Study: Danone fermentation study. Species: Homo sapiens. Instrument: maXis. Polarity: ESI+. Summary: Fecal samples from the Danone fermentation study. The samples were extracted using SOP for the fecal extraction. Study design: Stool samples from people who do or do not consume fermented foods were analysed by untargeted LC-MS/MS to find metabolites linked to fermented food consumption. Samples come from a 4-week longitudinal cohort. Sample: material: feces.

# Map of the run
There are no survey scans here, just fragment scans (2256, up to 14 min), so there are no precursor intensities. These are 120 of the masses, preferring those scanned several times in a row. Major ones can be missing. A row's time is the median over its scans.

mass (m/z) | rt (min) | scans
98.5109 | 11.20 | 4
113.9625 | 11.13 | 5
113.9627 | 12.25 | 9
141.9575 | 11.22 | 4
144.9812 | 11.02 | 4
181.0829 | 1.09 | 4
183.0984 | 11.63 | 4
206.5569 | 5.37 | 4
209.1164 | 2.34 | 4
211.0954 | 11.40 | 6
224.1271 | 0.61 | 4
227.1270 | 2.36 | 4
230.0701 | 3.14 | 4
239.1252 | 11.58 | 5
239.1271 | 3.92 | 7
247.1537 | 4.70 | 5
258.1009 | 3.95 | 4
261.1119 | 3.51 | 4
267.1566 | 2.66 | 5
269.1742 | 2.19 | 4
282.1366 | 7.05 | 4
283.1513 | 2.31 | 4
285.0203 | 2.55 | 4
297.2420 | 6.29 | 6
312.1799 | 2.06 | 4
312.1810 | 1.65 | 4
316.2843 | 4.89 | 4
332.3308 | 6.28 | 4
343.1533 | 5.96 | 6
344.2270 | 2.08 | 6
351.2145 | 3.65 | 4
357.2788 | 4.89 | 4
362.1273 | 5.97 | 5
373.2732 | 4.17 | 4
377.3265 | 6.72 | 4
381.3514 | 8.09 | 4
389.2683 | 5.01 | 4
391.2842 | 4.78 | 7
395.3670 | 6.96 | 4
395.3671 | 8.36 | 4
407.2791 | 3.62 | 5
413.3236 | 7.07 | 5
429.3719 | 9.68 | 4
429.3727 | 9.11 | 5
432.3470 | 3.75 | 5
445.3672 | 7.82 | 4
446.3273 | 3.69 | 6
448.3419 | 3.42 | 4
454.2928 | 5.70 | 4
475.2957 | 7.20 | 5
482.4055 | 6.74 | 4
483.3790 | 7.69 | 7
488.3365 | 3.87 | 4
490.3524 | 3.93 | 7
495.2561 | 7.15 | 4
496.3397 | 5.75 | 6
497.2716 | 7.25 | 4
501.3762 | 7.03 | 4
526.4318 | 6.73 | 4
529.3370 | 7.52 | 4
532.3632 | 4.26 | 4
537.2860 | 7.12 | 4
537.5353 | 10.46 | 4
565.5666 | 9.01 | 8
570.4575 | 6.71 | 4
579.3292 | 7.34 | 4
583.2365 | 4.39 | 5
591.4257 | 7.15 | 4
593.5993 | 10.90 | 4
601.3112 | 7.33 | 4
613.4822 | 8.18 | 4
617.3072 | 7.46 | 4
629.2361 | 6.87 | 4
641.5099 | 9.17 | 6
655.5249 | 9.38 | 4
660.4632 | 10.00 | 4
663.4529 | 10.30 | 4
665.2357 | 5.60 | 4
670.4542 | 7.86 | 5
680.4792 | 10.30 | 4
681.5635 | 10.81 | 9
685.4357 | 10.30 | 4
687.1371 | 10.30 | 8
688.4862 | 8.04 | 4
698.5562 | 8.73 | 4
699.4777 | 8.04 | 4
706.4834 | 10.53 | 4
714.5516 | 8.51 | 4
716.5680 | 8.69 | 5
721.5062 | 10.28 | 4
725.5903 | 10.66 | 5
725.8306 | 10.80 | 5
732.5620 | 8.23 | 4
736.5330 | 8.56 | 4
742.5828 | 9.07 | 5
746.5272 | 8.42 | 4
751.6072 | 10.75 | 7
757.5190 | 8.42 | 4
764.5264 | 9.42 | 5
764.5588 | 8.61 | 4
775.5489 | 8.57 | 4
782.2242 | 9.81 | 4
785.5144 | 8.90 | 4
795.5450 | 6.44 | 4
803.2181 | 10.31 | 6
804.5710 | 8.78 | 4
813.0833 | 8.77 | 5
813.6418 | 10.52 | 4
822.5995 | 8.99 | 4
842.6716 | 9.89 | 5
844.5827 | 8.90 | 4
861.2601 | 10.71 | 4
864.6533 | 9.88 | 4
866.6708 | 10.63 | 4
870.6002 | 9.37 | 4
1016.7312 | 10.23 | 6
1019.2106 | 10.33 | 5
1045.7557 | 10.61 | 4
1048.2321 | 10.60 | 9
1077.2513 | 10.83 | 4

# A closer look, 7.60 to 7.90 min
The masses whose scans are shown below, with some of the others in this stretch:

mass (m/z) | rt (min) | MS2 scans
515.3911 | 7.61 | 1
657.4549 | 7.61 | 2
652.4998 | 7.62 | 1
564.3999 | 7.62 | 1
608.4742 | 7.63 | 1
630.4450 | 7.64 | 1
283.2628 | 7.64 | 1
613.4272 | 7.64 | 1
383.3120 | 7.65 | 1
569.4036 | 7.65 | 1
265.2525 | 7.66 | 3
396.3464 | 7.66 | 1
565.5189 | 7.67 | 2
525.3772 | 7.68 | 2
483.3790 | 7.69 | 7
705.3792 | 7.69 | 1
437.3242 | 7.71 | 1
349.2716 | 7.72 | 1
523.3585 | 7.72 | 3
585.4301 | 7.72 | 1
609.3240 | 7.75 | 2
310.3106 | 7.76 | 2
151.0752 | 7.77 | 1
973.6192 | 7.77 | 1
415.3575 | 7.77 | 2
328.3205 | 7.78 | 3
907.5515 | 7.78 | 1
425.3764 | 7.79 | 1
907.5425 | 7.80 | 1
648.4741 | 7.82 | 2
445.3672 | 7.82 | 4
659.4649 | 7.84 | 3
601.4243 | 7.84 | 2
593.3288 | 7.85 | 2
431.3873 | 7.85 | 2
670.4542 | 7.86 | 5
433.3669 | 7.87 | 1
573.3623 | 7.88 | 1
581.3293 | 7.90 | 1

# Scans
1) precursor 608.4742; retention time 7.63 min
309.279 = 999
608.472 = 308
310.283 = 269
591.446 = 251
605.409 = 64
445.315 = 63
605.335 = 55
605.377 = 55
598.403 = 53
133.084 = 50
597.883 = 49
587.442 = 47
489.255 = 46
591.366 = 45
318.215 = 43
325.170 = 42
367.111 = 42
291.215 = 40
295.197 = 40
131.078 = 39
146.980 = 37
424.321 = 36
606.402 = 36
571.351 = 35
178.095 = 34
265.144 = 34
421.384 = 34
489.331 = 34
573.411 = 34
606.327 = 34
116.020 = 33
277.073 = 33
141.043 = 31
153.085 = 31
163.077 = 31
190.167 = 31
Ion C32H66NO9+, likely [M+NH4]+ of C32H62O9; structure open. This scan alone may not settle the call. Estimated probability 0.90.
Annotated peaks: 608.472 precursor; 591.446 C32H63O9+ (loss of NH3); 309.279 C20H37O2+
Ranked candidates for C32H62O9 [M+NH4]+: CCCCCCCCC=CCCCCCCCC(=O)OCCOCCOCCOCCOCCOCCOCCO (in silico) (15%); something else (85%)

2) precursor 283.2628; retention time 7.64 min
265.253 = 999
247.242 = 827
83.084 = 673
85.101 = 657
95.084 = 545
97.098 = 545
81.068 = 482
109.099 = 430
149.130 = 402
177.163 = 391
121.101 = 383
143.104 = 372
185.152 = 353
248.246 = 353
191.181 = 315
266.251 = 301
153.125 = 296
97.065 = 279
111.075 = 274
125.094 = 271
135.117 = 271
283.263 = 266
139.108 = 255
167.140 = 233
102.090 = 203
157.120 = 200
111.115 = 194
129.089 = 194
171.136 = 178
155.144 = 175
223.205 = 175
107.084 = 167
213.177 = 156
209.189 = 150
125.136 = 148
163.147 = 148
Ion formula C18H35O2+; adduct and structure open. This scan alone may not settle the call. Some main peaks are unassigned, so the spectrum may be mixed.

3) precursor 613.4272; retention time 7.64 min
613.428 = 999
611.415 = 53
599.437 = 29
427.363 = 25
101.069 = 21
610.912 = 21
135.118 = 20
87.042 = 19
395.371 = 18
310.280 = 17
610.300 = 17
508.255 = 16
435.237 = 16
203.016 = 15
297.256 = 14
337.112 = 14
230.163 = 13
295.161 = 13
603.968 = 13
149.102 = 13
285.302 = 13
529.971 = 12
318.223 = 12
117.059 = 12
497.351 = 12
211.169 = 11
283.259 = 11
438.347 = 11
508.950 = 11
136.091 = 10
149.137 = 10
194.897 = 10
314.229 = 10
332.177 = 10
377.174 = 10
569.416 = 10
Elutes with scan 1, and together they fit one molecule, C32H62O9, as [M+NH4]+ there and [M+Na]+ here. So this ion is probably C32H62NaO9+.

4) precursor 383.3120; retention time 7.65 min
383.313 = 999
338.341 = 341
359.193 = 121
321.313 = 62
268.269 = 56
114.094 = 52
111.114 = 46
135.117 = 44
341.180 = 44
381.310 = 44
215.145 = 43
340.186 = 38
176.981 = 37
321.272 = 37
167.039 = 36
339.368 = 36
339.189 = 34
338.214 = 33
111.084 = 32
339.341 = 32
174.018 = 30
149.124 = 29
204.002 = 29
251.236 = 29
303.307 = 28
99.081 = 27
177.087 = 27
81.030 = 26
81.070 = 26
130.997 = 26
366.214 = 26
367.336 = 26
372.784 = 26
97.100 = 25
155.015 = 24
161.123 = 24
Fragments with one fitting formula: 135.117 C10H15+, 97.100 C7H13+, 81.070 C6H9+.

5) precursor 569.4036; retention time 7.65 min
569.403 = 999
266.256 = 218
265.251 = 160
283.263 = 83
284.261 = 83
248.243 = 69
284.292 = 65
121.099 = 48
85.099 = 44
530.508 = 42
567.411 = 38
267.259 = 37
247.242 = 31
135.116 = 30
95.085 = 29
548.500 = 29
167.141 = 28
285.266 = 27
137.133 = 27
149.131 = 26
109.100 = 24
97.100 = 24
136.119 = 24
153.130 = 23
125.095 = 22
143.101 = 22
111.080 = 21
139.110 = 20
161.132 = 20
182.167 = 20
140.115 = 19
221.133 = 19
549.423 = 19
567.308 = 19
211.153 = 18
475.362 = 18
Best ion formula, uncertain: C32H57O8+.

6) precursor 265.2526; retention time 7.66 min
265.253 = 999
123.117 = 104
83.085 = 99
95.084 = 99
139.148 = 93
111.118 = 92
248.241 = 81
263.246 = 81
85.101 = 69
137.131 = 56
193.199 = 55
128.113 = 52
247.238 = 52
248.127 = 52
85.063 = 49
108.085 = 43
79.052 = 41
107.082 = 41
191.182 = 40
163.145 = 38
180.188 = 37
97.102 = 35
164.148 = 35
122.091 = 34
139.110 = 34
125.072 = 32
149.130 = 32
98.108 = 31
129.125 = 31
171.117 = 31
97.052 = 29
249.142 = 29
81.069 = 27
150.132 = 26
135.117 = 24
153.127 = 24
Ion formula C18H33O+; adduct and structure open.

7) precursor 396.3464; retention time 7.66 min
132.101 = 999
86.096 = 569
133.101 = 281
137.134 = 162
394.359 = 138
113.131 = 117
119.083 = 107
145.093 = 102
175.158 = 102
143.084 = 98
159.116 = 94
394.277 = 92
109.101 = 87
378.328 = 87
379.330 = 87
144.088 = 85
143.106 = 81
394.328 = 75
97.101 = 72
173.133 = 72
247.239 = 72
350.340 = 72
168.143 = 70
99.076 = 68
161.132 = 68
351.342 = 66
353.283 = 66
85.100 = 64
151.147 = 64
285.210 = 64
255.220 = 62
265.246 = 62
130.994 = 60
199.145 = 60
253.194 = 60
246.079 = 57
Tentative formulas, best first: C24H46NO3+ 0.90. If right, neutral C24H45NO3, [M+H]+. Assuming C24H46NO3+: fragments: 350.340 C23H44NO+, 161.132 C12H17+, 159.116 C12H15+, 151.147 C11H19+, 143.106 C8H15O2+, 143.084 C11H11+, 132.101 C6H14NO2+, 113.131 C8H17+, 109.101 C8H13+, 97.101 C7H13+, 86.096 C5H12N+, 85.100 C6H13+. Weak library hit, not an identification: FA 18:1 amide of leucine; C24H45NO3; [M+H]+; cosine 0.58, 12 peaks.

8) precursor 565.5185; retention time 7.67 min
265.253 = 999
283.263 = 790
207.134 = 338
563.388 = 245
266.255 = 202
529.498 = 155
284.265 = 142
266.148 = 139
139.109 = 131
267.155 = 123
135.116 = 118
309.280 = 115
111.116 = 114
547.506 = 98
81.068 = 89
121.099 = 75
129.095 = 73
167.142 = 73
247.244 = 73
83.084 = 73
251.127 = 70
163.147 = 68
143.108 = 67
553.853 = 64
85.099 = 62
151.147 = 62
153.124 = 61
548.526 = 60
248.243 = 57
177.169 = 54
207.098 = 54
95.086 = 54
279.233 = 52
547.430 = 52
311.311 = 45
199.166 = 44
Ion formula C36H69O4+; adduct and structure open. This scan alone may not settle the call.

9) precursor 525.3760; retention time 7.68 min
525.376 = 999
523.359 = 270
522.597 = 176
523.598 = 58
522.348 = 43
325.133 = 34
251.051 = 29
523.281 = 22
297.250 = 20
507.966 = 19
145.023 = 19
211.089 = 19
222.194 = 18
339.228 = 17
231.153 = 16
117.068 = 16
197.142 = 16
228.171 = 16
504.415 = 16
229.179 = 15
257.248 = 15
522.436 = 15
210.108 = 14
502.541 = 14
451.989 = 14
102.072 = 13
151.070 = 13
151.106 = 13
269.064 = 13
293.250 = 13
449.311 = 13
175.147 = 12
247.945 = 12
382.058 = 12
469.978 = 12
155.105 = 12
Best ion formula, uncertain: C28H54NaO7+. This scan alone may not settle the call.

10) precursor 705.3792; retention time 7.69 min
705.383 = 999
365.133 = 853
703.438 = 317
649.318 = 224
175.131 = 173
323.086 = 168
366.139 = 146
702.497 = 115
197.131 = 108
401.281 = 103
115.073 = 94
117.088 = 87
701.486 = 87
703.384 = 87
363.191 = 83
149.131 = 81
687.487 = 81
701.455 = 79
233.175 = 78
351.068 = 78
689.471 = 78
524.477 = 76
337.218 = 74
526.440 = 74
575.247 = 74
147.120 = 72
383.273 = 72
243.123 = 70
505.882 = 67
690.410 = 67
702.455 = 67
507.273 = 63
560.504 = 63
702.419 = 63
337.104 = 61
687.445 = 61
Fragments with one fitting formula: 149.131 C11H17+.

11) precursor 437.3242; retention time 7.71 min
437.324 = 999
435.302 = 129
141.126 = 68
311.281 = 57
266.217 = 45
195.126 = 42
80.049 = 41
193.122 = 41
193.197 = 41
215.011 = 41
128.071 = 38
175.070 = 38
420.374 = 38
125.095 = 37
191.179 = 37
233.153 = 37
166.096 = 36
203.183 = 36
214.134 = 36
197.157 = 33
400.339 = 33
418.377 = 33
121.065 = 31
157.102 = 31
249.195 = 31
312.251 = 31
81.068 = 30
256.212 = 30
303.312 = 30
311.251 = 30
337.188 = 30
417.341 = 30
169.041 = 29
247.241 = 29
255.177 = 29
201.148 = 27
Best ion formula, uncertain: C26H45O5+. This scan alone may not settle the call.

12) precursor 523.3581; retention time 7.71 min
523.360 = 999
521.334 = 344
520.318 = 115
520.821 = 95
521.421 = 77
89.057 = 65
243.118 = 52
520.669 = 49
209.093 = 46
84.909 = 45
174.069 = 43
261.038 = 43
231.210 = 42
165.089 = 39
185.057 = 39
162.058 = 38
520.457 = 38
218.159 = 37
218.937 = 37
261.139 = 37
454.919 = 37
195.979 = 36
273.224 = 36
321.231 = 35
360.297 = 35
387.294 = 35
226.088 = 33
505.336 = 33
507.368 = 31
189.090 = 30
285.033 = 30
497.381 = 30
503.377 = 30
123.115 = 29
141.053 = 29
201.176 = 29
Best ion formula, uncertain: C28H52NaO7+. This scan alone may not settle the call.

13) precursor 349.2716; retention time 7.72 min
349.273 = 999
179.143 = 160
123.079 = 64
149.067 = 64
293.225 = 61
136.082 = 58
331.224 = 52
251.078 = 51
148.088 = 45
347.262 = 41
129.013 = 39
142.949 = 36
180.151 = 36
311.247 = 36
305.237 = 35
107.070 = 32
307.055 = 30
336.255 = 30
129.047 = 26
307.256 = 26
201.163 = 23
Best ion formula, uncertain: C22H37O3+. This scan alone may not settle the call.

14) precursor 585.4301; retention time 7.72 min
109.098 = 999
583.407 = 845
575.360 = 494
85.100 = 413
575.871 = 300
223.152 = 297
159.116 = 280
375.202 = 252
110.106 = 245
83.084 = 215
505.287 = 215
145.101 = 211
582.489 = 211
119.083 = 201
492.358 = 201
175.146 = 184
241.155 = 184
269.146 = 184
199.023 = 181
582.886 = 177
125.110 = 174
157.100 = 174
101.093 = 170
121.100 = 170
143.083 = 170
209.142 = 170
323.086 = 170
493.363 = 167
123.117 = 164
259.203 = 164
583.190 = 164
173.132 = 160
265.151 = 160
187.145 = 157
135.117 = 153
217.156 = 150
Ion formula C40H57O3+; adduct and structure open. This scan alone may not settle the call. Some main peaks are unassigned, so the spectrum may be mixed.

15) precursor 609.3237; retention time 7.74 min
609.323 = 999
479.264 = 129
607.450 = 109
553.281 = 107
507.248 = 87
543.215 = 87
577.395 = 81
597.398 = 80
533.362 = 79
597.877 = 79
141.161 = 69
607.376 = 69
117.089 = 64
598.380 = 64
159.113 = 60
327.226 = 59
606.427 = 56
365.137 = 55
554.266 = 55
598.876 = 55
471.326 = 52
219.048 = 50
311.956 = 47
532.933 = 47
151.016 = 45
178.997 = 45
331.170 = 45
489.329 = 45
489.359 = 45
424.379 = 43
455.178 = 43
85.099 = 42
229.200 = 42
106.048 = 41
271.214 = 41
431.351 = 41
Best ion formula, uncertain: C30H50NaO11+.

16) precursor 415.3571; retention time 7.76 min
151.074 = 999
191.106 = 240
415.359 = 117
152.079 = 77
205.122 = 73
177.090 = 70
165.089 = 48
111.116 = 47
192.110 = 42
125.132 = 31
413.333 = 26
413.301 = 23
Best ion formula, uncertain: C28H47O2+. Estimated probability 0.87. Likely class: Prenol lipids.
Annotated peaks: 415.359 precursor; 205.122 C13H17O2+; 191.106 C12H15O2+; 177.090 C11H13O2+; 165.089 C10H13O2+; 151.074 C9H11O2+; 111.116 C8H15+
Ranked candidates for C28H46O2 [M+H]+: CC(C)=CCCC(C)CCCC(C)CCCC1(C)CCc2cc(O)c(C)c(C)c2O1 (28%); CC(C)=CCCC(C)CCCC(C)CCCC1(C)CCc2c(C)c(O)cc(C)c2O1 (13%); something else (59%)

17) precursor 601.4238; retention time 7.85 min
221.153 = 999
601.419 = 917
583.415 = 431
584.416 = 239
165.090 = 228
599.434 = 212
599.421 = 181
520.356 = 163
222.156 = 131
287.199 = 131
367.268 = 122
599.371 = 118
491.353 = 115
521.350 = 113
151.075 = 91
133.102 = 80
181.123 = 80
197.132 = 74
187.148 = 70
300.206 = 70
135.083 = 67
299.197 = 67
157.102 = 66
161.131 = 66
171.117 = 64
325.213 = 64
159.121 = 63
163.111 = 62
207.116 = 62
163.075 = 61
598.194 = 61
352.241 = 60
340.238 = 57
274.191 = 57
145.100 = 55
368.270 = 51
Fragments with one fitting formula: 163.111 C11H15O+, 161.131 C12H17+, 151.075 C9H11O2+, 145.100 C11H13+.

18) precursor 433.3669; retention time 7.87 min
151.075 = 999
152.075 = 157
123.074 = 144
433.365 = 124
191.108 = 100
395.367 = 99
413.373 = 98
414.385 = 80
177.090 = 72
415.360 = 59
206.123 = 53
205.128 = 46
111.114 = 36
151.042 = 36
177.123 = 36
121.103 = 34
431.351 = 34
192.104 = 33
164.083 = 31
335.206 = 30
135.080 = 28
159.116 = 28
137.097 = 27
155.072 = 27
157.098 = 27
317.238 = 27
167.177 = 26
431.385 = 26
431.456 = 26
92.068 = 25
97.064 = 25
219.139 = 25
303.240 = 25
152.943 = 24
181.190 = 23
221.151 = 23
Ion formula C28H49O3+; adduct and structure open. Estimated probability 0.93. Likely class: Prenol lipids.
Annotated peaks: 433.365 precursor; 177.090 C11H13O2+; 151.075 C9H11O2+
Ranked candidates for C28H48O3 [M+H]+: 13'-Hydroxy-gamma-tocopherol, Cc1c(O)cc2c(c1C)OC(C)(CCCC(C)CCCC(C)CCCC(C)CO)CC2 (15%); something else (85%)

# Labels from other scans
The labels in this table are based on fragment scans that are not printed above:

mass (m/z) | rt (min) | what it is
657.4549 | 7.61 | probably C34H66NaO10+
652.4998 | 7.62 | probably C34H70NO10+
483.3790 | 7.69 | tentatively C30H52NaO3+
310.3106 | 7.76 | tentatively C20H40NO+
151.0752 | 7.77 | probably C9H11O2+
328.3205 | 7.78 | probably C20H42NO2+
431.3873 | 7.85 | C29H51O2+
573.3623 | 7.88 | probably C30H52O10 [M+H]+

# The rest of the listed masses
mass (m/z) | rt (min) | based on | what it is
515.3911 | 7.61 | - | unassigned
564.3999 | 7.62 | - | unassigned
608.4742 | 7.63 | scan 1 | probably C32H62O9 [M+NH4]+
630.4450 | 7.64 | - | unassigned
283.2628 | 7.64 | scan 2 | probably C18H35O2+ (the spectrum may be mixed)
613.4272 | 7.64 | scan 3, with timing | probably [M+Na]+ of the molecule that gives 608.4742 (C32H62O9)
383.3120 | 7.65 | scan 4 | unassigned
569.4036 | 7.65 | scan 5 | tentatively C32H57O8+
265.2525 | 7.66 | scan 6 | probably C18H33O+
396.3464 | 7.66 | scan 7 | unassigned
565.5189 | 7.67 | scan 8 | probably C36H69O4+
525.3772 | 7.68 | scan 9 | tentatively C28H54NaO7+
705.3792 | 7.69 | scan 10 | unassigned
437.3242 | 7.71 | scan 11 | tentatively C26H45O5+
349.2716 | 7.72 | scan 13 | tentatively C22H37O3+
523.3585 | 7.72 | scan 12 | tentatively C28H52NaO7+
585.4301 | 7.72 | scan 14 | probably C40H57O3+ (the spectrum may be mixed)
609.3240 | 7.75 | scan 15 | tentatively C30H50NaO11+
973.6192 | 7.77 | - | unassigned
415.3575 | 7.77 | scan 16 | tentatively C28H47O2+
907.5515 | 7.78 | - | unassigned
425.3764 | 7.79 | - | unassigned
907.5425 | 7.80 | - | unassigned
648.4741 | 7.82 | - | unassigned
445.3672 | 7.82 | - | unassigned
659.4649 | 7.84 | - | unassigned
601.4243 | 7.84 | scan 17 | unassigned
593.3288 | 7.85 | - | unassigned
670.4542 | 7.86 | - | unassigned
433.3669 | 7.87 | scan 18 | C28H49O3+
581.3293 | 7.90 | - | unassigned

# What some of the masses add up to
- At 7.63 min, 2 masses probably come from one molecule, C32H62O9: 608.4742 [M+NH4]+ and 613.4272 [M+Na]+.